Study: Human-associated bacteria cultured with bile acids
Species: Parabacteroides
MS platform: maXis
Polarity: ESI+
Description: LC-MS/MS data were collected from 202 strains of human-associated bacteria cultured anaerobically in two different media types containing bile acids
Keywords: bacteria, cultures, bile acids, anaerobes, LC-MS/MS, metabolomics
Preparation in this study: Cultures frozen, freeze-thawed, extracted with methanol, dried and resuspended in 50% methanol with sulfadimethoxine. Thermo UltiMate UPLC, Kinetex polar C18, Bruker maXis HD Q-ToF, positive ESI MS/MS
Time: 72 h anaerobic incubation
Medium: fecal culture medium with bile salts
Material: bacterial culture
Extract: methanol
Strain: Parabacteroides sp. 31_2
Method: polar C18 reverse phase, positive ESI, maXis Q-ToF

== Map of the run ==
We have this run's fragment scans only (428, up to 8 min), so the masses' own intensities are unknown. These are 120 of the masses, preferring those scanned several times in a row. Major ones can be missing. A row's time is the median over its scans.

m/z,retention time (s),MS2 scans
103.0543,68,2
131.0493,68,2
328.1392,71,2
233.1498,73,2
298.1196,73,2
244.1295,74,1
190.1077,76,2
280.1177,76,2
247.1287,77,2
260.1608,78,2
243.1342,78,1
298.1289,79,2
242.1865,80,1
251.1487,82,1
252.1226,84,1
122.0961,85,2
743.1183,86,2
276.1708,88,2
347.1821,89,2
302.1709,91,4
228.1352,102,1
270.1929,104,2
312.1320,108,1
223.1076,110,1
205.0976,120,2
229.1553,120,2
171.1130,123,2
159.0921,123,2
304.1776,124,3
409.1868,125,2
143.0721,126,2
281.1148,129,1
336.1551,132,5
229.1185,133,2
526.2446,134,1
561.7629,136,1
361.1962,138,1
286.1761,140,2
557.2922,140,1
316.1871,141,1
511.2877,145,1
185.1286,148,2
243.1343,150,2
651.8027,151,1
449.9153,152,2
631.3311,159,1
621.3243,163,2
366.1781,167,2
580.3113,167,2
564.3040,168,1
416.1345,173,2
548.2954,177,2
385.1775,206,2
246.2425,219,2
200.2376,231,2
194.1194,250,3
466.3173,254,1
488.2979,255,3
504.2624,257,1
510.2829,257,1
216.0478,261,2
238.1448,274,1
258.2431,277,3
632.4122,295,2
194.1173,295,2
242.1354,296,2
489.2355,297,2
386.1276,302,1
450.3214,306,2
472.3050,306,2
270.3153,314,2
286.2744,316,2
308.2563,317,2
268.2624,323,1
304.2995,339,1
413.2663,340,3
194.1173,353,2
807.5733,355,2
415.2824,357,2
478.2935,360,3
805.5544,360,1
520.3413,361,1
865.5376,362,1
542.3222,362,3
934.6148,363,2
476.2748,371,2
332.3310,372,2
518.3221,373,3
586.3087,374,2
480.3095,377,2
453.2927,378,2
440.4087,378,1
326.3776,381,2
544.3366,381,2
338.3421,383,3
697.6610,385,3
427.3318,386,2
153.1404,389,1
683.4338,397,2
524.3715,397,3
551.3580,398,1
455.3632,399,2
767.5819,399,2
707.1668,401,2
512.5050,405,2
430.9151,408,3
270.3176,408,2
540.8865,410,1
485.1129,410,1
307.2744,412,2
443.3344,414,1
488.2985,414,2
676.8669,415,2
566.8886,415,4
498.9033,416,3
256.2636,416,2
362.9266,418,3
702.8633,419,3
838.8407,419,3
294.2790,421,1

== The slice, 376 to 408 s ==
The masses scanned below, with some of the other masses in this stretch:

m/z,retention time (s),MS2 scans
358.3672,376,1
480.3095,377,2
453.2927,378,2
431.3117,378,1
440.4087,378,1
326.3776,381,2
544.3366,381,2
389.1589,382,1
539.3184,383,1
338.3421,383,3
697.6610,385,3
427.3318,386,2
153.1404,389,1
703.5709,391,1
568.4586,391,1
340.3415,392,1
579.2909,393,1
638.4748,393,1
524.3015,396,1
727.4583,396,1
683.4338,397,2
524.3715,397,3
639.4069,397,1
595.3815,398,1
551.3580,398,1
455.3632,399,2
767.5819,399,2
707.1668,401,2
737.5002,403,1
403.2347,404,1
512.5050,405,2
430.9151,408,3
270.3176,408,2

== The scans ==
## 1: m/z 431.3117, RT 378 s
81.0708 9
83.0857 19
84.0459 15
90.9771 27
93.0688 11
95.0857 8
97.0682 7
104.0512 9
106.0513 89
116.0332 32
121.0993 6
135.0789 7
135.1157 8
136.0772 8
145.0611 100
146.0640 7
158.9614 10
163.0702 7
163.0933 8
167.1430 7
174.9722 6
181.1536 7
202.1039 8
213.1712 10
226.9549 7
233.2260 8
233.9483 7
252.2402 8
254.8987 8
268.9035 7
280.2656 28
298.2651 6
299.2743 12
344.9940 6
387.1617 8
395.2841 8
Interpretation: Tentative composition C22H43N2O6+.

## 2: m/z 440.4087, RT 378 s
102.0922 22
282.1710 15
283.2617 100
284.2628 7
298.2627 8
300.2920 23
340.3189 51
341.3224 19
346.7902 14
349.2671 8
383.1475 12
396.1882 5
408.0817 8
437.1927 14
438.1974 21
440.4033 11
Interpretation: Tentative composition C27H54NO3+. This scan alone may not settle the call.

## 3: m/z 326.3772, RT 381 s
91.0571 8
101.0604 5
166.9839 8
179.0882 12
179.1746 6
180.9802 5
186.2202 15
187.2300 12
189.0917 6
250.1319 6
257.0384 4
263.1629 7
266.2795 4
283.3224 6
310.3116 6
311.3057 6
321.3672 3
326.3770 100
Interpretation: Ion formula C22H48N+; adduct and structure open. This scan alone may not settle the call.

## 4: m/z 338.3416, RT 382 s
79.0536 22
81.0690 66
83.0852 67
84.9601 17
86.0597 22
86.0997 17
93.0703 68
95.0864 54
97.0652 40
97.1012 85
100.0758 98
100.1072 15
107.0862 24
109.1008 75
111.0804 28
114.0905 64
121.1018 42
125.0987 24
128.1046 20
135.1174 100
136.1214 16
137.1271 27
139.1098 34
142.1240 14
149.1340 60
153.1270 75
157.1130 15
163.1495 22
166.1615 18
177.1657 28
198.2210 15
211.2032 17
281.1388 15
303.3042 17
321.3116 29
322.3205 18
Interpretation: Likely formula C22H43NO ([M+H]+, ion C22H44NO+). Class: Fatty Acyls.
Peaks:
  303.3042 C22H39+
  198.2210 C13H28N+
  153.1270 C10H17O+
  135.1174 C10H15+
  121.1018 C9H13+
  114.0905 C6H12NO+
  111.0804 C7H11O+
  109.1008 C8H13+
  107.0862 C8H11+
  100.0758 C5H10NO+
  97.1012 C7H13+
  97.0652 C6H9O+
  95.0864 C7H11+
  93.0703 C7H9+
  86.0597 C4H8NO+
  83.0852 C6H11+
  81.0690 C6H9+
  79.0536 C6H7+

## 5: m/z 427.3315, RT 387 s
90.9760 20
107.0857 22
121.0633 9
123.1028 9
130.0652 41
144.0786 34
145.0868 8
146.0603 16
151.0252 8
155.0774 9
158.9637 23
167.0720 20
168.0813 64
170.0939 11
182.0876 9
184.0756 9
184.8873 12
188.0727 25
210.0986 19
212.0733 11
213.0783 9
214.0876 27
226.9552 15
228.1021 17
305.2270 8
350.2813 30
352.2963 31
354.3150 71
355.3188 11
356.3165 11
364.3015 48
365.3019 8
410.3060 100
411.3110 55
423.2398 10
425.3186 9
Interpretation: Ion formula C27H43N2O2+; adduct and structure open. This scan alone may not settle the call.

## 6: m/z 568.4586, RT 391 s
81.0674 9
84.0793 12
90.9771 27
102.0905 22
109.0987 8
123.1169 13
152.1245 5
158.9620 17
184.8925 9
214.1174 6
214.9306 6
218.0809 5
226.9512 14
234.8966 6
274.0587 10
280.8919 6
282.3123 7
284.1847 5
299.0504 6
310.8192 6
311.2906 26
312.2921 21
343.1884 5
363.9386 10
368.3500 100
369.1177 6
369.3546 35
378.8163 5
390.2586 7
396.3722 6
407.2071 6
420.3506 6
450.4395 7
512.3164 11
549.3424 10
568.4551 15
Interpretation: Tentative composition C33H62NO6+. This scan alone may not settle the call.

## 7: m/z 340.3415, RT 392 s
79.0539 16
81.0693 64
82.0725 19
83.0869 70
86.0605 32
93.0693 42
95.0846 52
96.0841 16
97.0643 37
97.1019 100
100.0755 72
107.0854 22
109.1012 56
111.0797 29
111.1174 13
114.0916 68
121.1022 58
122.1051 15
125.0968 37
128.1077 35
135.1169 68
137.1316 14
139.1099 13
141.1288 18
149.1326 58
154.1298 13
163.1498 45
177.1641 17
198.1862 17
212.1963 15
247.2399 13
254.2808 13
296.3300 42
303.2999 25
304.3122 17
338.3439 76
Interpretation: Small ions: 135.1169 C10H15+, 114.0916 C6H12NO+, 111.1174 C8H15+, 109.1012 C8H13+, 107.0854 C8H11+, 100.0755 C5H10NO+, 93.0693 C7H9+, 86.0605 C4H8NO+, 81.0693 C6H9+, 79.0539 C6H7+. No formula scored well. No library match.

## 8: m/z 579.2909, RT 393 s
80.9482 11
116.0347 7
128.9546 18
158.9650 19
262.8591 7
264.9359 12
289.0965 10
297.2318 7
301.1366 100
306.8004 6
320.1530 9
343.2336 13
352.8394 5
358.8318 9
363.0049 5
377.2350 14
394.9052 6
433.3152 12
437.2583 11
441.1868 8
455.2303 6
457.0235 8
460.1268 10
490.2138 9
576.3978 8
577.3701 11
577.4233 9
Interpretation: Tentative composition C32H44NaO8+. This scan alone may not settle the call. Some main peaks are unassigned, so the spectrum may be mixed.

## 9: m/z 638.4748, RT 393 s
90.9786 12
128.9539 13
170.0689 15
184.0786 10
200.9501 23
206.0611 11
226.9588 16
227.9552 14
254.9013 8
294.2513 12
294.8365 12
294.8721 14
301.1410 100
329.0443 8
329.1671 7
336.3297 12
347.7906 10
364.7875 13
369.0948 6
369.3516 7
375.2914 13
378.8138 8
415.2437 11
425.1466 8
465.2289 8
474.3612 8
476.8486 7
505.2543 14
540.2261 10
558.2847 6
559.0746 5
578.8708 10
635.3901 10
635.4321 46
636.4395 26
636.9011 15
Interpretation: Tentative composition C33H69NO8P+. Some main peaks are unassigned, so the spectrum may be mixed.

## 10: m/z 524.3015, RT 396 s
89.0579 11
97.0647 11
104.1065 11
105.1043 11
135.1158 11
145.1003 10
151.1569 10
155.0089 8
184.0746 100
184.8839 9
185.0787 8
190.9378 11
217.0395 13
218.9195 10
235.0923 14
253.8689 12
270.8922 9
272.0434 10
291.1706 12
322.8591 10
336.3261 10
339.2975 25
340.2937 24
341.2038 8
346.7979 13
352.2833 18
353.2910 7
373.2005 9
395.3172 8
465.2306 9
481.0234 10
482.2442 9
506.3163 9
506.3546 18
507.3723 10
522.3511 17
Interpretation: Small ions: 104.1065 C5H14NO+, 97.0647 C6H9O+. No formula scored well. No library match.

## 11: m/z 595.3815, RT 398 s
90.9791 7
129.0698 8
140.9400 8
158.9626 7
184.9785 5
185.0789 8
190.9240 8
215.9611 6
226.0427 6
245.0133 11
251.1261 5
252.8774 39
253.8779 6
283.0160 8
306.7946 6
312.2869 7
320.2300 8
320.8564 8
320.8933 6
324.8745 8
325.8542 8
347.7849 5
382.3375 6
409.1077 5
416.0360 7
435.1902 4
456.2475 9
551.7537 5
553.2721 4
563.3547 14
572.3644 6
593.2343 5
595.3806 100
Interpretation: Losses from the precursor: CH4O to 563.3547. Small ions: 129.0698 C10H9+. No formula scored well. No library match.

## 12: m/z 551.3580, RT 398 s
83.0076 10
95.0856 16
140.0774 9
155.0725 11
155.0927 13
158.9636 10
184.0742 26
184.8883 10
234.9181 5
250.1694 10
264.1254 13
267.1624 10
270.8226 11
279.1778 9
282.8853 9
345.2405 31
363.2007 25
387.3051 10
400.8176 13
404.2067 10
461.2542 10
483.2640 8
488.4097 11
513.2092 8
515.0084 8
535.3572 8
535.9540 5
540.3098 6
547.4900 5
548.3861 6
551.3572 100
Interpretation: Small ions: 155.0927 C6H11N4O+, 95.0856 C7H11+. No formula scored well. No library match.

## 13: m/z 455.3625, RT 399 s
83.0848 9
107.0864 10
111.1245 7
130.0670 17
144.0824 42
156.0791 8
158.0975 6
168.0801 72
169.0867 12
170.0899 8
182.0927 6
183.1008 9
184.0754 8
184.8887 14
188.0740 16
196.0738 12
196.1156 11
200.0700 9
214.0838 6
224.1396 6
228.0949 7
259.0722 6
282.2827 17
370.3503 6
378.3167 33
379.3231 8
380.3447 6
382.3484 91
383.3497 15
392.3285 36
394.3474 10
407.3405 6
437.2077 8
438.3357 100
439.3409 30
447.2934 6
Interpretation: Tentative composition C29H47N2O2+. This scan alone may not settle the call.

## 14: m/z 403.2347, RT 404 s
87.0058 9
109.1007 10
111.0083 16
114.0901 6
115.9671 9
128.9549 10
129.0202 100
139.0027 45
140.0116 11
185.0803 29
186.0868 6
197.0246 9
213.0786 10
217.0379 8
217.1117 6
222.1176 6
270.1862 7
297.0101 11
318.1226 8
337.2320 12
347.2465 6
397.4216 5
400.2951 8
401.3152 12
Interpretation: Small ions: 111.0083 C5H3O3+, 109.1007 C8H13+. No formula scored well. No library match.

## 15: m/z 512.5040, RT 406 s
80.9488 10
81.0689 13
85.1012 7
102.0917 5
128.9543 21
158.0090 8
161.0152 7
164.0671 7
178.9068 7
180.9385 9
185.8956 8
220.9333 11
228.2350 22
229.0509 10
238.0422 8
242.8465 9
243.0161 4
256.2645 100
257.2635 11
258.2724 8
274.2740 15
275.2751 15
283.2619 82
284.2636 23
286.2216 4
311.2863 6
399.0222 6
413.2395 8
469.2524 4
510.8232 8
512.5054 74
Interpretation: Ion formula C32H66NO3+; adduct and structure open. This scan alone may not settle the call.

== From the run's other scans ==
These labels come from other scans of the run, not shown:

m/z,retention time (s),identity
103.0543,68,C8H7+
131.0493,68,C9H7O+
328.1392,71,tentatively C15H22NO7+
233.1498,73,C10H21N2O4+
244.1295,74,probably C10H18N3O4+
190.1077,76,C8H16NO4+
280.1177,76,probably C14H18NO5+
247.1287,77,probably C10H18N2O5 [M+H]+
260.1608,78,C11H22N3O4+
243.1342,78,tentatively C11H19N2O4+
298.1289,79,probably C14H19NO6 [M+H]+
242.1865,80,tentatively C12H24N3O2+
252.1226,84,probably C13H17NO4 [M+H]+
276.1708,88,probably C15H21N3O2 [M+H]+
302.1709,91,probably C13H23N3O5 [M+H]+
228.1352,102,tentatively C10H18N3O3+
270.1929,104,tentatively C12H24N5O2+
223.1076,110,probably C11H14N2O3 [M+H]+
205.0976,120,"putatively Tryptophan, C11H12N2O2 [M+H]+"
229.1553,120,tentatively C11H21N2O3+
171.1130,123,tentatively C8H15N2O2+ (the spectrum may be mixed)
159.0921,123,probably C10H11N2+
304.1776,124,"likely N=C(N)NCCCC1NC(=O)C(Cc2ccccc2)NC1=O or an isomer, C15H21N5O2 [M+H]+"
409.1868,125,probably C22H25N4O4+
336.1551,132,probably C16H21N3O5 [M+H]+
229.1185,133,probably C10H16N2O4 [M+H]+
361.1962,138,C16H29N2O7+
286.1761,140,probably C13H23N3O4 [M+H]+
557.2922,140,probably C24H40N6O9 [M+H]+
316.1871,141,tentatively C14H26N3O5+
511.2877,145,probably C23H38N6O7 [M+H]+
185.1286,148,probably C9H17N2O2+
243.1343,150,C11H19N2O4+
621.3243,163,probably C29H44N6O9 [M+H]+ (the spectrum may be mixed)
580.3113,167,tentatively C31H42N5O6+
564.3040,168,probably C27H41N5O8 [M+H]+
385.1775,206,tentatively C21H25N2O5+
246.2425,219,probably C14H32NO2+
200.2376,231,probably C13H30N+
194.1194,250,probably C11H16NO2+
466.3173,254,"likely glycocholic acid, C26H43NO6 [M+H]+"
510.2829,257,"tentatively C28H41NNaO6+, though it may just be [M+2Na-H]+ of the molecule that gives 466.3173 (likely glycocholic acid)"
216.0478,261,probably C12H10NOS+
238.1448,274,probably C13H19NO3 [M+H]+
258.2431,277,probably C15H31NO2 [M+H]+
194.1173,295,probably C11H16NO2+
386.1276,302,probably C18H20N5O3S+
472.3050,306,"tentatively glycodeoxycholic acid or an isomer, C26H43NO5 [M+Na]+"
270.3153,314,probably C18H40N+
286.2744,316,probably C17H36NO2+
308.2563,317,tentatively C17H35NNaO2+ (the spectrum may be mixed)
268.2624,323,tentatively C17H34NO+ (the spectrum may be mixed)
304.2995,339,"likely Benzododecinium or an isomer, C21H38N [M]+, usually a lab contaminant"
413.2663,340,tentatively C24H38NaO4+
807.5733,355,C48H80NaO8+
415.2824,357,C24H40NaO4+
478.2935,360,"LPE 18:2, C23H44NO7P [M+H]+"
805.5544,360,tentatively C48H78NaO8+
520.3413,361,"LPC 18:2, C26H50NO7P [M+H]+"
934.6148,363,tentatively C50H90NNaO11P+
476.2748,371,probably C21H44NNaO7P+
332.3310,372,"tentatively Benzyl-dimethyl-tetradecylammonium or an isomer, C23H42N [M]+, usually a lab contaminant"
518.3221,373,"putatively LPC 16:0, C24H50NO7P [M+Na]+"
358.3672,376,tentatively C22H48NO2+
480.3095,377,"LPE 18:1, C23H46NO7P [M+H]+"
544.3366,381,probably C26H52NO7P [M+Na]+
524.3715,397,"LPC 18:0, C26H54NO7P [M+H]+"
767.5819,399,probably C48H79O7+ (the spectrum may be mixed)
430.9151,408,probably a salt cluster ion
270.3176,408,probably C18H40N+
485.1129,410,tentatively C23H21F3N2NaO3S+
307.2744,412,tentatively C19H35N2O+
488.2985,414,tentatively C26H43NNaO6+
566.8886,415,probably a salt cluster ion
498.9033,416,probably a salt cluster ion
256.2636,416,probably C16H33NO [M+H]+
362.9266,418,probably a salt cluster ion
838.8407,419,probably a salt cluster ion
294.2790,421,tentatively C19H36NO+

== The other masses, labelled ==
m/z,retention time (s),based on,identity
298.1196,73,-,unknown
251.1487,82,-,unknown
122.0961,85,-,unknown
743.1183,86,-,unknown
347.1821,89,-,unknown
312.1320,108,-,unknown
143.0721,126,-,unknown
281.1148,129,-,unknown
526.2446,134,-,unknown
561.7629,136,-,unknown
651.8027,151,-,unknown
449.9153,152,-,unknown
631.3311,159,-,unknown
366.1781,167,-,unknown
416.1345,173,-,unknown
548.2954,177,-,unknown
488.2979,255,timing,probably [M+Na]+ of the molecule that gives 466.3173 (likely glycocholic acid)
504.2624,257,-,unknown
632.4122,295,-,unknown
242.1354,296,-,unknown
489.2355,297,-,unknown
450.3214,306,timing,probably [M+H]+ of the molecule that gives 472.3050 (tentatively glycodeoxycholic acid or an isomer)
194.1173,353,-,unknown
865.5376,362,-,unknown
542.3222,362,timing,probably [M+Na]+ of the molecule that gives 520.3413 (LPC 18:2)
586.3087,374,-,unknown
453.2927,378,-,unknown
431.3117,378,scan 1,tentatively C22H43N2O6+
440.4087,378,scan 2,tentatively C27H54NO3+
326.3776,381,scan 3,probably C22H48N+
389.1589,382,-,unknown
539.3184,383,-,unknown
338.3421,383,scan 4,probably C22H43NO [M+H]+
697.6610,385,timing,probably [2M+Na]+ of the molecule that gives 338.3421 (C22H43NO)
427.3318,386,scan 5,probably C27H43N2O2+
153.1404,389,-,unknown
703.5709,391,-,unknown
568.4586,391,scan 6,tentatively C33H62NO6+
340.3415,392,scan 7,unknown
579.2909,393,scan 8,tentatively C32H44NaO8+ (the spectrum may be mixed)
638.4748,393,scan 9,tentatively C33H69NO8P+ (the spectrum may be mixed)
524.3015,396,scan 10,unknown
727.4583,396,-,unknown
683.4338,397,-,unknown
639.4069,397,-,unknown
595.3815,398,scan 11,unknown
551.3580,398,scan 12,unknown
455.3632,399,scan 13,tentatively C29H47N2O2+
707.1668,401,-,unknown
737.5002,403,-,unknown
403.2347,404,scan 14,unknown
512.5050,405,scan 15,probably C32H66NO3+
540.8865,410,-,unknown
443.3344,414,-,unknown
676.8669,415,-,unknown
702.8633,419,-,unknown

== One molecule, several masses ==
- At 254 s, 2 masses probably come from one molecule, likely glycocholic acid (C26H43NO6): 466.3173 [M+H]+ and 488.2979 [M+Na]+.
- At 306 s, 2 masses probably come from one molecule, tentatively glycodeoxycholic acid or an isomer (C26H43NO5): 472.3050 [M+Na]+ and 450.3214 [M+H]+.
- At 361 s, 2 masses probably come from one molecule, LPC 18:2 (C26H50NO7P): 520.3413 [M+H]+ and 542.3222 [M+Na]+.
- At 383 s, 2 masses probably come from one molecule, C22H43NO: 338.3421 [M+H]+ and 697.6610 [2M+Na]+.